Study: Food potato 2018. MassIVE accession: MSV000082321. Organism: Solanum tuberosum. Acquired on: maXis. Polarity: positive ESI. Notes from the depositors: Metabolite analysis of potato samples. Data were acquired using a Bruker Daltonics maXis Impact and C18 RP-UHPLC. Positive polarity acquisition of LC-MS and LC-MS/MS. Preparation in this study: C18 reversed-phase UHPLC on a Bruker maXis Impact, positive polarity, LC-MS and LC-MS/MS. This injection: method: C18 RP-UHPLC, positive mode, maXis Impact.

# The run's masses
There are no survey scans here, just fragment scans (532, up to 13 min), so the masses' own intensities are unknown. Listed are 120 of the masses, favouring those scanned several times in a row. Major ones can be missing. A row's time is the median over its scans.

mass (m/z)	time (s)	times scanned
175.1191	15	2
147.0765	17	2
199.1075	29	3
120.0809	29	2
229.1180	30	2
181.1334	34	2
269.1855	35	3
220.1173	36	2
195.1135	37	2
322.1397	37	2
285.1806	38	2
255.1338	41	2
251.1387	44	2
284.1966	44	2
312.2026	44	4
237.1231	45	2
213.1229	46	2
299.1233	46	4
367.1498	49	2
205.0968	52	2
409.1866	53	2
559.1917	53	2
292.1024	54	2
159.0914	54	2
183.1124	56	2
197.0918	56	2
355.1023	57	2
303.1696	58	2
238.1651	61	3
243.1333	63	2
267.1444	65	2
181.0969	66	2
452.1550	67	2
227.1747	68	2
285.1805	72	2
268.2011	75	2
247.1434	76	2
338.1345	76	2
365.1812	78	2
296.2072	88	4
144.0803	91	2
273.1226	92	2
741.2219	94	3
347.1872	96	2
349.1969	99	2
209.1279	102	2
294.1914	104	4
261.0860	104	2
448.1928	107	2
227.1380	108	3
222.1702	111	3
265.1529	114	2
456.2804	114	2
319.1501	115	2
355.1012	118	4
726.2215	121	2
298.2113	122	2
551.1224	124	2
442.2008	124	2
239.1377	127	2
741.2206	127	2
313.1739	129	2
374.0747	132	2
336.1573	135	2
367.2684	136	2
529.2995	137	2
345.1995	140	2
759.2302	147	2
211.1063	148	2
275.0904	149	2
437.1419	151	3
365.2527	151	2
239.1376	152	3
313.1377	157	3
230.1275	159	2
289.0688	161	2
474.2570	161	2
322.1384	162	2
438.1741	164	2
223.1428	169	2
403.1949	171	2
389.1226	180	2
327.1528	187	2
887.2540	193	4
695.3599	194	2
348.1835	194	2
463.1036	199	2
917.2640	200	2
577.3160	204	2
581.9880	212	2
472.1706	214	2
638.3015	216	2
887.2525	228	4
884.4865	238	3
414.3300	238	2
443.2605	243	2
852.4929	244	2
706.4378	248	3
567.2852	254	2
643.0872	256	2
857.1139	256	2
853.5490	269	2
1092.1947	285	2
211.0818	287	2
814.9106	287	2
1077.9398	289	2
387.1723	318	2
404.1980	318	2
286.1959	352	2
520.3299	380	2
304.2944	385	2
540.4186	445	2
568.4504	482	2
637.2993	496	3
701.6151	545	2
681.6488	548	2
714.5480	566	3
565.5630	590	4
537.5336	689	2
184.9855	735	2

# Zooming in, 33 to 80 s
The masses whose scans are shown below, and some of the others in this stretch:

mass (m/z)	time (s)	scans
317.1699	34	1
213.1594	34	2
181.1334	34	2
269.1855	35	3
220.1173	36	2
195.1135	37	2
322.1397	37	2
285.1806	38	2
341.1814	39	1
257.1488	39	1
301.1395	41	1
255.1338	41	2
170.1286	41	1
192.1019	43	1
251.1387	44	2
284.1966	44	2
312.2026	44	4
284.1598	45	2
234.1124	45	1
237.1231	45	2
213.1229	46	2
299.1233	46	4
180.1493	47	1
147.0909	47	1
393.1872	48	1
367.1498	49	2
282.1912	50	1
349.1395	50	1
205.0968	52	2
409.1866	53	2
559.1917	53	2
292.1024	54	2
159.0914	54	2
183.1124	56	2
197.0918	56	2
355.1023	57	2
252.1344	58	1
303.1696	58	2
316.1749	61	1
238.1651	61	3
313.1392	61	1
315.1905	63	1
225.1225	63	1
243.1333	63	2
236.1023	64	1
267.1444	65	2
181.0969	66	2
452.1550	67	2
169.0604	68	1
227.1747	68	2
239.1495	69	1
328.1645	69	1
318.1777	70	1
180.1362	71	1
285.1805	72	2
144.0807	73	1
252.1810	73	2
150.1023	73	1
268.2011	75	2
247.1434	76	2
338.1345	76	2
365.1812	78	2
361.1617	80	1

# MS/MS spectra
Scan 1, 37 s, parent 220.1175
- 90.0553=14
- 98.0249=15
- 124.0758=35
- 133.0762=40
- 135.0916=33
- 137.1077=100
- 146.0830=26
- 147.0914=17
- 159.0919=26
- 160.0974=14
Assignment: The ion is C9H18NO5+. Some main peaks are unassigned, so the spectrum may be mixed.

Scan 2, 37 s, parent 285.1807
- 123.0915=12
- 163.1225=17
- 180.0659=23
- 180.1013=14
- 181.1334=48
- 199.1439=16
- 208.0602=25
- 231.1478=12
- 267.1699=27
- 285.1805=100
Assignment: Precursor loses H2O to 267.1699, 3 H2O to 231.1478. Low-mass fragments fit 163.1225 C10H15N2+, 123.0915 C7H11N2+.

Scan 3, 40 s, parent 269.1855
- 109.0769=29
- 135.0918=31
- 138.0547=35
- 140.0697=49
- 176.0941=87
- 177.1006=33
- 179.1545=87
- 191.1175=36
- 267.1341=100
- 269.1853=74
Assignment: Low-mass fragments fit 109.0769 C6H9N2+.

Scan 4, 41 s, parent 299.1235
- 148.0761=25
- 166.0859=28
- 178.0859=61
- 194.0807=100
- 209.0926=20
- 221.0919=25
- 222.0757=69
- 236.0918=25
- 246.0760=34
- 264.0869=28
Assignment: Tentative composition C13H19N2O6+. Confidence 0.81.
Peak assignments:
- 264.0869: C13H14NO5+ loss of H2O + NH3
- 246.0760: C13H12NO4+ loss of 2 H2O + NH3
- 236.0918: C12H14NO4+ loss of CH5NO2
- 222.0757: C11H12NO4+ loss of C2H7NO2
- 221.0919: C11H13N2O3+ loss of C2H6O3
- 209.0926: C10H13N2O3+ loss of C3H6O3
- 194.0807: C10H12NO3+ loss of C3H7NO3
- 178.0859: C10H12NO2+ loss of C3H7NO4
- 166.0859: C9H12NO2+ loss of C4H7NO4
- 148.0761: C9H10NO+ loss of C4H9NO5

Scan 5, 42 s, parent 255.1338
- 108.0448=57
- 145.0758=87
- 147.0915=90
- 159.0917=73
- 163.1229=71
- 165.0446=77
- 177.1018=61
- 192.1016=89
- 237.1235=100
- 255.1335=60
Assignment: C12H19N2O4+; most likely C12H18N2O4 as [M+H]+. No structure assigned. Confidence 0.80.
Peak assignments:
- 255.1335: C12H19N2O4+ (precursor)
- 237.1235: C12H17N2O3+ loss of H2O
- 192.1016: C11H14NO2+ loss of CH5NO2
- 177.1018: C10H13N2O+ loss of C2H6O3
- 163.1229: C10H15N2+ loss of C2H4O4
- 159.0917: C10H11N2+
- 147.0915: C9H11N2+ loss of C3H8O4
- 145.0758: C9H9N2+
- 108.0448: C6H6NO+ loss of C6H13NO3

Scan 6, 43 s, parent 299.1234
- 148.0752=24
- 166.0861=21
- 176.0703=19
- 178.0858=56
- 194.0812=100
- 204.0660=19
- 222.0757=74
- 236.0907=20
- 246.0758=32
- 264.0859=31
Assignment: Tentative composition C13H19N2O6+. Confidence 0.81.
Peak assignments:
- 264.0859: C13H14NO5+ loss of H2O + NH3
- 246.0758: C13H12NO4+ loss of 2 H2O + NH3
- 236.0907: C12H14NO4+ loss of CH5NO2
- 222.0757: C11H12NO4+ loss of C2H7NO2
- 204.0660: C11H10NO3+
- 194.0812: C10H12NO3+ loss of C3H7NO3
- 178.0858: C10H12NO2+ loss of C3H7NO4
- 176.0703: C10H10NO2+ loss of C3H9NO4
- 166.0861: C9H12NO2+ loss of C4H7NO4
- 148.0752: C9H10NO+ loss of C4H9NO5

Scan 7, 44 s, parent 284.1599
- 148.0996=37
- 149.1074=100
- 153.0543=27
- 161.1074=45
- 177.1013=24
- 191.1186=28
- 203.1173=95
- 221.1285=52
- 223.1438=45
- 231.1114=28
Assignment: Tentative composition C13H22N3O4+. This scan alone may not settle the call. Confidence 0.88.
Peak assignments:
- 231.1114: C13H15N2O2+ loss of 2 H2O + NH3
- 223.1438: C12H19N2O2+ loss of CH3NO2
- 221.1285: C12H17N2O2+ loss of CH5NO2
- 203.1173: C12H15N2O+
- 191.1186: C11H15N2O+ loss of C2H7NO3
- 177.1013: C10H13N2O+ loss of C3H9NO3
- 161.1074: C10H13N2+ loss of C3H9NO4
- 153.0543: C8H9O3+ loss of C5H13N3O
- 149.1074: C9H13N2+ loss of C4H9NO4

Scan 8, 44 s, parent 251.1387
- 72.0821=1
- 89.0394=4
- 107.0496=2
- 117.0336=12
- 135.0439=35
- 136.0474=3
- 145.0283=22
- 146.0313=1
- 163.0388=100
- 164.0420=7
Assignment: [M+H]+ of C13H18N2O3, probably Caffeoyl putrescin, NCCCCNC(=O)C=Cc1ccc(O)c(O)c1. Confidence 0.88. Class: Cinnamic acids and derivatives.
Peak assignments:
- 163.0388: C9H7O3+ caffeoyl acylium
- 135.0439: C8H7O2+ from *C=Cc1ccc(O)c(O)c1
- 117.0336: C8H5O+ loss of C5H14N2O2
- 89.0394: C7H5+ loss of C6H14N2O3
Possible structures for C13H18N2O3 [M+H]+ (probability):
- Caffeoyl putrescin, NCCCCNC(=O)C=Cc1ccc(O)c(O)c1 (88%)
- other (12%)

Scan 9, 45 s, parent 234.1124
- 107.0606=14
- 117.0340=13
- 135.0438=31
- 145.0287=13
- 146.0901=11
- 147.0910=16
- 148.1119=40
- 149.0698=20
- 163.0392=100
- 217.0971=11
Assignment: Tentative composition C13H16NO3+. Confidence 0.69. Class: Cinnamic acids and derivatives.
Peak assignments:
- 163.0392: C9H7O3+ loss of C4H9N
- 148.1119: C10H14N+ loss of C3H2O3
- 145.0287: C9H5O2+ loss of C4H11NO
- 135.0438: C8H7O2+ loss of C5H9NO
- 117.0340: C8H5O+ loss of C5H11NO2
Possible structures (probability):
- 3-(3,4-dihydroxyphenyl)-1-pyrrolidin-1-ylprop-2-en-1-one, O=C(C=Cc1ccc(O)c(O)c1)N1CCCC1 as [M+H]+ (14%)
- CC(C)(O)CNC(=O)C=Cc1ccc(O)c(O)c1 as [M+H-H2O]+ (in silico) (6%)
- other (80%)

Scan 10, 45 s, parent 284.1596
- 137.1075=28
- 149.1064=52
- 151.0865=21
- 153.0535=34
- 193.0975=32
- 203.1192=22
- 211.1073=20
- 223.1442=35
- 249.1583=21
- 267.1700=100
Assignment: Tentative composition C13H22N3O4+. This scan alone may not settle the call. Confidence 0.85.
Peak assignments:
- 223.1442: C12H19N2O2+ loss of CH3NO2
- 211.1073: C10H15N2O3+ loss of C3H7NO
- 203.1192: C12H15N2O+
- 193.0975: C10H13N2O2+ loss of C3H9NO2
- 153.0535: C8H9O3+ loss of C5H13N3O
- 151.0865: C8H11N2O+ loss of C5H11NO3
- 149.1064: C9H13N2+ loss of C4H9NO4
- 137.1075: C8H13N2+ loss of C5H9NO4

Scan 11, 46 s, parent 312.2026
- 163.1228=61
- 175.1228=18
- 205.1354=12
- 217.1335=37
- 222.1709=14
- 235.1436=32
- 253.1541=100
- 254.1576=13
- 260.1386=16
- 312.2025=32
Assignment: Tentative composition C14H26N5O3+. Confidence 0.59.
Peak assignments:
- 312.2025: C14H26N5O3+ (precursor)
- 253.1541: C13H21N2O3+ loss of CH5N3
- 235.1436: C13H19N2O2+ loss of CH7N3O
- 222.1709: C11H20N5+ loss of C3H6O3
- 217.1335: C13H17N2O+
- 175.1228: C11H15N2+ loss of C3H11N3O3
- 163.1228: C10H15N2+ loss of C4H11N3O3

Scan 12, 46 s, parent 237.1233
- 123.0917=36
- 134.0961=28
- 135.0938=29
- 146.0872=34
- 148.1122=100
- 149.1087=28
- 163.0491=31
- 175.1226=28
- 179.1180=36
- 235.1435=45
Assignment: Comes out with scan 5, and the two masses fit one molecule, C12H18N2O4, as [M+H]+ there and [M+H-H2O]+ here. The ion is then C12H17N2O3+.
Peak assignments:
- 179.1180: C10H15N2O+ loss of C2H2O2
- 175.1226: C11H15N2+ loss of CH2O3
- 163.0491: C8H7N2O2+ loss of C4H10O
- 148.1122: C10H14N+ loss of C2H3NO3
- 134.0961: C9H12N+ loss of C3H5NO3
- 123.0917: C7H11N2+ loss of C5H6O3

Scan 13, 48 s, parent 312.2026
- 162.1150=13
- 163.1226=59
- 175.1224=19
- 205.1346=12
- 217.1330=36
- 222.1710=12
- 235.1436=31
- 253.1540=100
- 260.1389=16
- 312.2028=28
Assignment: Tentative composition C14H26N5O3+. Confidence 0.59.
Peak assignments:
- 312.2028: C14H26N5O3+ (precursor)
- 253.1540: C13H21N2O3+ loss of CH5N3
- 235.1436: C13H19N2O2+ loss of CH7N3O
- 222.1710: C11H20N5+ loss of C3H6O3
- 217.1330: C13H17N2O+
- 205.1346: C12H17N2O+ loss of C2H9N3O2
- 175.1224: C11H15N2+ loss of C3H11N3O3
- 163.1226: C10H15N2+ loss of C4H11N3O3

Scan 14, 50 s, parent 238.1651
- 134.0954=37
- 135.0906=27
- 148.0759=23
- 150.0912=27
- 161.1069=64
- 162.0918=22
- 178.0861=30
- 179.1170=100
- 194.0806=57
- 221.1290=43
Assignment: Low-mass fragments fit 161.1069 C10H13N2+.

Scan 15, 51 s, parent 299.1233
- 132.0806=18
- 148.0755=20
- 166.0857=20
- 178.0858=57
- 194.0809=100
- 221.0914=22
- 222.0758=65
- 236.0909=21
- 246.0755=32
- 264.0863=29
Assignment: Tentative composition C13H19N2O6+. Confidence 0.81.
Peak assignments:
- 264.0863: C13H14NO5+ loss of H2O + NH3
- 246.0755: C13H12NO4+ loss of 2 H2O + NH3
- 236.0909: C12H14NO4+ loss of CH5NO2
- 222.0758: C11H12NO4+ loss of C2H7NO2
- 221.0914: C11H13N2O3+ loss of C2H6O3
- 194.0809: C10H12NO3+ loss of C3H7NO3
- 178.0858: C10H12NO2+ loss of C3H7NO4
- 166.0857: C9H12NO2+ loss of C4H7NO4
- 148.0755: C9H10NO+ loss of C4H9NO5
- 132.0806: C9H10N+ loss of C4H9NO6

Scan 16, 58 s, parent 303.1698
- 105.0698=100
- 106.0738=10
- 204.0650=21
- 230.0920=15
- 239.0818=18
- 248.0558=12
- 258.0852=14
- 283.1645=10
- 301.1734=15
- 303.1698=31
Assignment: Tentative composition C17H23N2O3+. Confidence 0.56.
Peak assignments:
- 303.1698: C17H23N2O3+ (precursor)
- 204.0650: C11H10NO3+ loss of C6H13N
- 105.0698: C8H9+ loss of C9H14N2O3

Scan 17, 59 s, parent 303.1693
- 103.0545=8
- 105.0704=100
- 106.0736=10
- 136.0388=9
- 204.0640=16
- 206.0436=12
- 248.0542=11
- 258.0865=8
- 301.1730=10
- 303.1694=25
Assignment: Tentative composition C17H23N2O3+. Confidence 0.56.
Peak assignments:
- 303.1694: C17H23N2O3+ (precursor)
- 204.0640: C11H10NO3+ loss of C6H13N
- 136.0388: C7H6NO2+ loss of C10H17NO
- 105.0704: C8H9+ loss of C9H14N2O3
- 103.0545: C8H7+

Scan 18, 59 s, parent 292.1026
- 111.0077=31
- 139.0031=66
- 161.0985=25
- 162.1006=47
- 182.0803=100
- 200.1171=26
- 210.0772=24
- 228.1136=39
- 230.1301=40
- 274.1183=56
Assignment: The ion is C11H18NO8+. This scan alone may not settle the call. Some main peaks are unassigned, so the spectrum may be mixed.

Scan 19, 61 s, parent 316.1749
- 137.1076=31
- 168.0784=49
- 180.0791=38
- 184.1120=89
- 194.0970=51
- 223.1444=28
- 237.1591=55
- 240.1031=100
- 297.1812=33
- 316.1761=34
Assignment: Low-mass fragments fit 137.1076 C8H13N2+.

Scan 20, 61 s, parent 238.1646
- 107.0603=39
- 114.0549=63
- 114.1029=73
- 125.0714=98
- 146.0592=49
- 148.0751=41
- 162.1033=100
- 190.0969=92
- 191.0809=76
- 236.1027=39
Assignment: Not annotated.

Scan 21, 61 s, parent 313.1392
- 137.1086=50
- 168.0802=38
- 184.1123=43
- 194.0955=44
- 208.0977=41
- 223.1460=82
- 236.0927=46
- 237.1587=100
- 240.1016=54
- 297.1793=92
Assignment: C14H21N2O6+; most likely C14H20N2O6 as [M+H]+. No structure assigned. This scan alone may not settle the call. Confidence 0.70.
Peak assignments:
- 236.0927: C12H14NO4+ loss of C2H7NO2
- 208.0977: C11H14NO3+ loss of C3H7NO3
- 184.1123: C13H14N+
- 168.0802: C12H10N+

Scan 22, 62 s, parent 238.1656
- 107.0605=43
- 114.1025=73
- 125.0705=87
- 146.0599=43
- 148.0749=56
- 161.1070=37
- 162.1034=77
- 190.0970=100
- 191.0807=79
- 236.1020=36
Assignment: Tentative composition C11H20N5O+. The call may need more than this one scan.

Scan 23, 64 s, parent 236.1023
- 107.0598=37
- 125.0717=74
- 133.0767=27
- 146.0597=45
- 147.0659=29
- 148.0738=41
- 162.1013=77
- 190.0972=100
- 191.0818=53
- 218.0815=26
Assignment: Precursor loses CH3NO to 191.0818, CH2O2 to 190.0972, C2H2O3 to 162.1013, C5H7NO3 to 107.0598. Candidate ion formulas, none certain: C11H14N3O3+, score 0.89. The first would be C11H13N3O3 as [M+H]+. Under C11H14N3O3+: fragment formulas: 191.0818 C10H11N2O2+, 190.0972 C10H12N3O+, 162.1013 C9H12N3+, 146.0597 C9H8NO+, 133.0767 C8H9N2+, 125.0717 C6H9N2O+, 107.0598 C6H7N2+.

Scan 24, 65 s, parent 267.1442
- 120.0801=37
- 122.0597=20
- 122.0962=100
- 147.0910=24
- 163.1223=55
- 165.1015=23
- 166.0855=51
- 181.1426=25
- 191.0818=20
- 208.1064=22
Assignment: C12H19N4O3+; most likely C12H18N4O3 as [M+H]+. No structure assigned. Confidence 0.76.
Peak assignments:
- 208.1064: C10H14N3O2+ loss of C2H5NO
- 191.0818: C10H11N2O2+ loss of C2H8N2O
- 166.0855: C9H12NO2+ loss of C3H7N3O
- 165.1015: C9H13N2O+ loss of C3H6N2O2
- 163.1223: C10H15N2+ loss of C2H4N2O3
- 147.0910: C9H11N2+ loss of C3H8N2O3
- 122.0962: C8H12N+ loss of C4H7N3O3
- 122.0597: C7H8NO+ loss of C5H11N3O2
- 120.0801: C8H10N+ loss of C4H9N3O3

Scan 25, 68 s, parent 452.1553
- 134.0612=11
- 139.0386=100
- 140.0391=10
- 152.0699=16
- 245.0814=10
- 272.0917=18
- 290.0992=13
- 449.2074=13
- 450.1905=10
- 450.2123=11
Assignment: Tentative composition C21H26NO10+. Confidence 0.83. Class: Flavonoids.
Peak assignments:
- 272.0917: C15H14NO4+ loss of C6H12O6
- 245.0814: C14H13O4+
- 152.0699: C8H10NO2+
- 139.0386: C7H7O3+
- 134.0612: C8H8NO+

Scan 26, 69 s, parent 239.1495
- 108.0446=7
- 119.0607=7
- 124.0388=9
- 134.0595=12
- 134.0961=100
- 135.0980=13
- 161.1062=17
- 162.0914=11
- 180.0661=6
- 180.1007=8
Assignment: Low-mass fragments fit 134.0961 C9H12N+. Candidate ion formulas, none certain: C11H19N4O2+, score 0.24.

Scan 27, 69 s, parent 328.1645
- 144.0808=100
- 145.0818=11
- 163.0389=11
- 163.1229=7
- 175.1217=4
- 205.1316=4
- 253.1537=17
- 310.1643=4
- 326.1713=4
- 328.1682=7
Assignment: Tentative composition C18H22N3O3+. This scan alone may not settle the call. Confidence 0.89.
Peak assignments:
- 328.1682: C18H22N3O3+ (precursor)
- 175.1217: C11H15N2+ loss of C7H7NO3
- 163.1229: C10H15N2+ loss of C8H7NO3
- 163.0389: C9H7O3+ loss of C9H15N3
- 144.0808: C10H10N+ loss of C8H12N2O3

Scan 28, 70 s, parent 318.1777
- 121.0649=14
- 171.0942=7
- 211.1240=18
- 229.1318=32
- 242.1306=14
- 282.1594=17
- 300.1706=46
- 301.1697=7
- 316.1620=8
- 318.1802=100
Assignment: Tentative composition C17H24N3O3+. This scan alone may not settle the call. Confidence 0.75.
Peak assignments:
- 318.1802: C17H24N3O3+ (precursor)
- 300.1706: C17H22N3O2+ loss of H2O
- 282.1594: C17H20N3O+ loss of 2 H2O
- 229.1318: C14H17N2O+ loss of C3H7NO2
- 211.1240: C14H15N2+ loss of C3H9NO3
- 121.0649: C8H9O+ loss of C9H15N3O2

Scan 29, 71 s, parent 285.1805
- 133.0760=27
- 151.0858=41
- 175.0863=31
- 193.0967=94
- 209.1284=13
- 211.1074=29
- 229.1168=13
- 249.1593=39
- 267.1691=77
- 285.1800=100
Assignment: Tentative composition C14H25N2O4+. Confidence 0.70.
Peak assignments:
- 285.1800: C14H25N2O4+ (precursor)
- 267.1691: C14H23N2O3+ loss of H2O
- 249.1593: C14H21N2O2+ loss of 2 H2O
- 229.1168: C10H17N2O4+ loss of C4H8
- 211.1074: C10H15N2O3+ loss of C4H10O
- 209.1284: C11H17N2O2+ loss of C3H8O2
- 151.0858: C8H11N2O+ loss of C6H14O3
- 133.0760: C8H9N2+

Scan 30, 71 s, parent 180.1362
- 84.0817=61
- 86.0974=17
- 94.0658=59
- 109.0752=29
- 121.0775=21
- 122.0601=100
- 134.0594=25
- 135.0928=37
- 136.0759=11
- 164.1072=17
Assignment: Low-mass fragments fit 86.0974 C5H12N+, 84.0817 C5H10N+. Commonly read as 86.0974 (leucine or isoleucine immonium), 84.0817 (lysine or pipecolate immonium), though other structures fit.

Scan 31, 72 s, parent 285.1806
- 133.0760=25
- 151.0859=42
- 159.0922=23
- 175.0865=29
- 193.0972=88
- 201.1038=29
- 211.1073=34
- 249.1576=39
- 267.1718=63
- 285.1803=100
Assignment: Tentative composition C14H25N2O4+. Confidence 0.70.
Peak assignments:
- 285.1803: C14H25N2O4+ (precursor)
- 267.1718: C14H23N2O3+ loss of H2O
- 249.1576: C14H21N2O2+ loss of 2 H2O
- 211.1073: C10H15N2O3+ loss of C4H10O
- 151.0859: C8H11N2O+ loss of C6H14O3
- 133.0760: C8H9N2+

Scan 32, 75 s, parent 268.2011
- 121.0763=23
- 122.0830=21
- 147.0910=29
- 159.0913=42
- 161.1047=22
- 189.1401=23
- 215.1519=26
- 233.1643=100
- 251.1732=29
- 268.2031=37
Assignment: C14H26N3O2+; most likely C14H22N2O2 as [M+NH4]+. No structure assigned. This scan alone may not settle the call. Confidence 0.82.
Peak assignments:
- 268.2031: C14H26N3O2+ (precursor)
- 251.1732: C14H23N2O2+ loss of NH3
- 233.1643: C14H21N2O+ loss of H2O + NH3
- 147.0910: C9H11N2+
- 121.0763: C7H9N2+ loss of C7H17NO2

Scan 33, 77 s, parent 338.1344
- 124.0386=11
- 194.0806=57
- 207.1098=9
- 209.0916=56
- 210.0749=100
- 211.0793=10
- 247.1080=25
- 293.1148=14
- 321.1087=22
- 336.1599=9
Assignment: The ion is C15H20N3O6+. Confidence 0.95. Class: Carboxylic acids and derivatives. This scan alone may not settle the call.
Peak assignments:
- 321.1087: C15H17N2O6+ loss of NH3
- 293.1148: C14H17N2O5+ loss of CH3NO
- 247.1080: C13H15N2O3+ loss of C2H5NO3
- 210.0749: C10H12NO4+ loss of C5H8N2O2
- 209.0916: C10H13N2O3+ loss of C5H7NO3
- 194.0806: C10H12NO3+ loss of C5H8N2O3
- 124.0386: C6H6NO2+

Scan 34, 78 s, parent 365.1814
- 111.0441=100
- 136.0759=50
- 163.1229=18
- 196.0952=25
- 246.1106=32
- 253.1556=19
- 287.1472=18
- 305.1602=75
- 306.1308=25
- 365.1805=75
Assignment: Tentative composition C17H25N4O5+. Confidence 0.56.
Peak assignments:
- 365.1805: C17H25N4O5+ (precursor)
- 305.1602: C15H21N4O3+ loss of C2H4O2
- 253.1556: C13H21N2O3+ loss of C4H4N2O2
- 163.1229: C10H15N2+
- 136.0759: C8H10NO+
- 111.0441: C6H7O2+

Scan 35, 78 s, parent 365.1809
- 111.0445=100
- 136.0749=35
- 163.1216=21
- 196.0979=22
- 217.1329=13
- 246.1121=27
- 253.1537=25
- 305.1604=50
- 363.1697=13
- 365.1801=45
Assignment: Tentative composition C17H25N4O5+. Confidence 0.56.
Peak assignments:
- 365.1801: C17H25N4O5+ (precursor)
- 305.1604: C15H21N4O3+ loss of C2H4O2
- 253.1537: C13H21N2O3+ loss of C4H4N2O2
- 246.1121: C14H16NO3+ loss of C3H9N3O2
- 217.1329: C13H17N2O+ loss of C4H8N2O4
- 196.0979: C10H14NO3+ loss of C7H11N3O2
- 163.1216: C10H15N2+
- 136.0749: C8H10NO+
- 111.0445: C6H7O2+

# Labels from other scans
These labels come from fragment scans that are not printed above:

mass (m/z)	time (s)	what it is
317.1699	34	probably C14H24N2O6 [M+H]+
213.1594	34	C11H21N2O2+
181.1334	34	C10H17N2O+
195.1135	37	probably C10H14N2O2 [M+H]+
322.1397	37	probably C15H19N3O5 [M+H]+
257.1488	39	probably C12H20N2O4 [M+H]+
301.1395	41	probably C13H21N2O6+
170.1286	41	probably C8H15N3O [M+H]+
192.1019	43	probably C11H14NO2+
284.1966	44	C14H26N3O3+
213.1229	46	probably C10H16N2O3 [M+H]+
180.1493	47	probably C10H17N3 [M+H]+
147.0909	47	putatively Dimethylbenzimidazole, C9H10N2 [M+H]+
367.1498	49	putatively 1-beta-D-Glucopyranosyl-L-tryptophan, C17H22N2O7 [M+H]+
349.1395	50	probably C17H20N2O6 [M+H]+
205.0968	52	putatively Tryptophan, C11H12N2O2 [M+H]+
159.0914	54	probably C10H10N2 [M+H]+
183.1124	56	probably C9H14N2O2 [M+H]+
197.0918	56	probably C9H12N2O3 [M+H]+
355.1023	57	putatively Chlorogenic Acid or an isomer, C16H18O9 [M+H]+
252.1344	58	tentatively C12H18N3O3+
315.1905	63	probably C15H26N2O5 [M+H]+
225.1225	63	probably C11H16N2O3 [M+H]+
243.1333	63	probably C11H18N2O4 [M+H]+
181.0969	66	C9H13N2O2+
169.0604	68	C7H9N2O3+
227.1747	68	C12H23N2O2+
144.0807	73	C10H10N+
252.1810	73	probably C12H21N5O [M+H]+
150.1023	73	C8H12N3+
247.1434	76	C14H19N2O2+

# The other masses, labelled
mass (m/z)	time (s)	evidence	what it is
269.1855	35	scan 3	unknown
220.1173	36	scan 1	probably C9H18NO5+ (the spectrum may be mixed)
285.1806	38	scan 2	unknown
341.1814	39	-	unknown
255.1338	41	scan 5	probably C12H18N2O4 [M+H]+
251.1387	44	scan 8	likely Caffeoyl putrescin, C13H18N2O3 [M+H]+
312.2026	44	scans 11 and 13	tentatively C14H26N5O3+
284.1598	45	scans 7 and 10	tentatively C13H22N3O4+
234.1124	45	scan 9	tentatively C13H16NO3+
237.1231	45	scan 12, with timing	probably [M+H-H2O]+ of the molecule that gives 255.1338 (C12H18N2O4)
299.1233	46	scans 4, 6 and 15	tentatively C13H19N2O6+
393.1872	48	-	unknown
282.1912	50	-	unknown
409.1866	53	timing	probably [2M+H]+ of the molecule that gives 205.0968 (putatively Tryptophan)
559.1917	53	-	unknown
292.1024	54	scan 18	probably C11H18NO8+ (the spectrum may be mixed)
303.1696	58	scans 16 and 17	tentatively C17H23N2O3+
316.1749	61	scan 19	unknown
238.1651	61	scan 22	tentatively C11H20N5O+
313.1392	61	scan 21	probably C14H20N2O6 [M+H]+
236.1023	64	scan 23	unknown
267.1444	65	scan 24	probably C12H18N4O3 [M+H]+
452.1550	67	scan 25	tentatively C21H26NO10+
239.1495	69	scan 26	unknown
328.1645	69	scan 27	tentatively C18H22N3O3+
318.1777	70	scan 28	tentatively C17H24N3O3+
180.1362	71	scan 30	unknown
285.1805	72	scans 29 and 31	tentatively C14H25N2O4+
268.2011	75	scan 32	probably C14H22N2O2 [M+NH4]+
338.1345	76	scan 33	probably C15H20N3O6+
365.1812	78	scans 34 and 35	tentatively C17H25N4O5+
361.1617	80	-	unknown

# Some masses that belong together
- At 41 s, 2 masses probably come from one molecule, C12H18N2O4: 255.1338 [M+H]+ and 237.1231 [M+H-H2O]+.
- At 52 s, 2 masses probably come from one molecule, putatively Tryptophan (C11H12N2O2): 205.0968 [M+H]+ and 409.1866 [2M+H]+.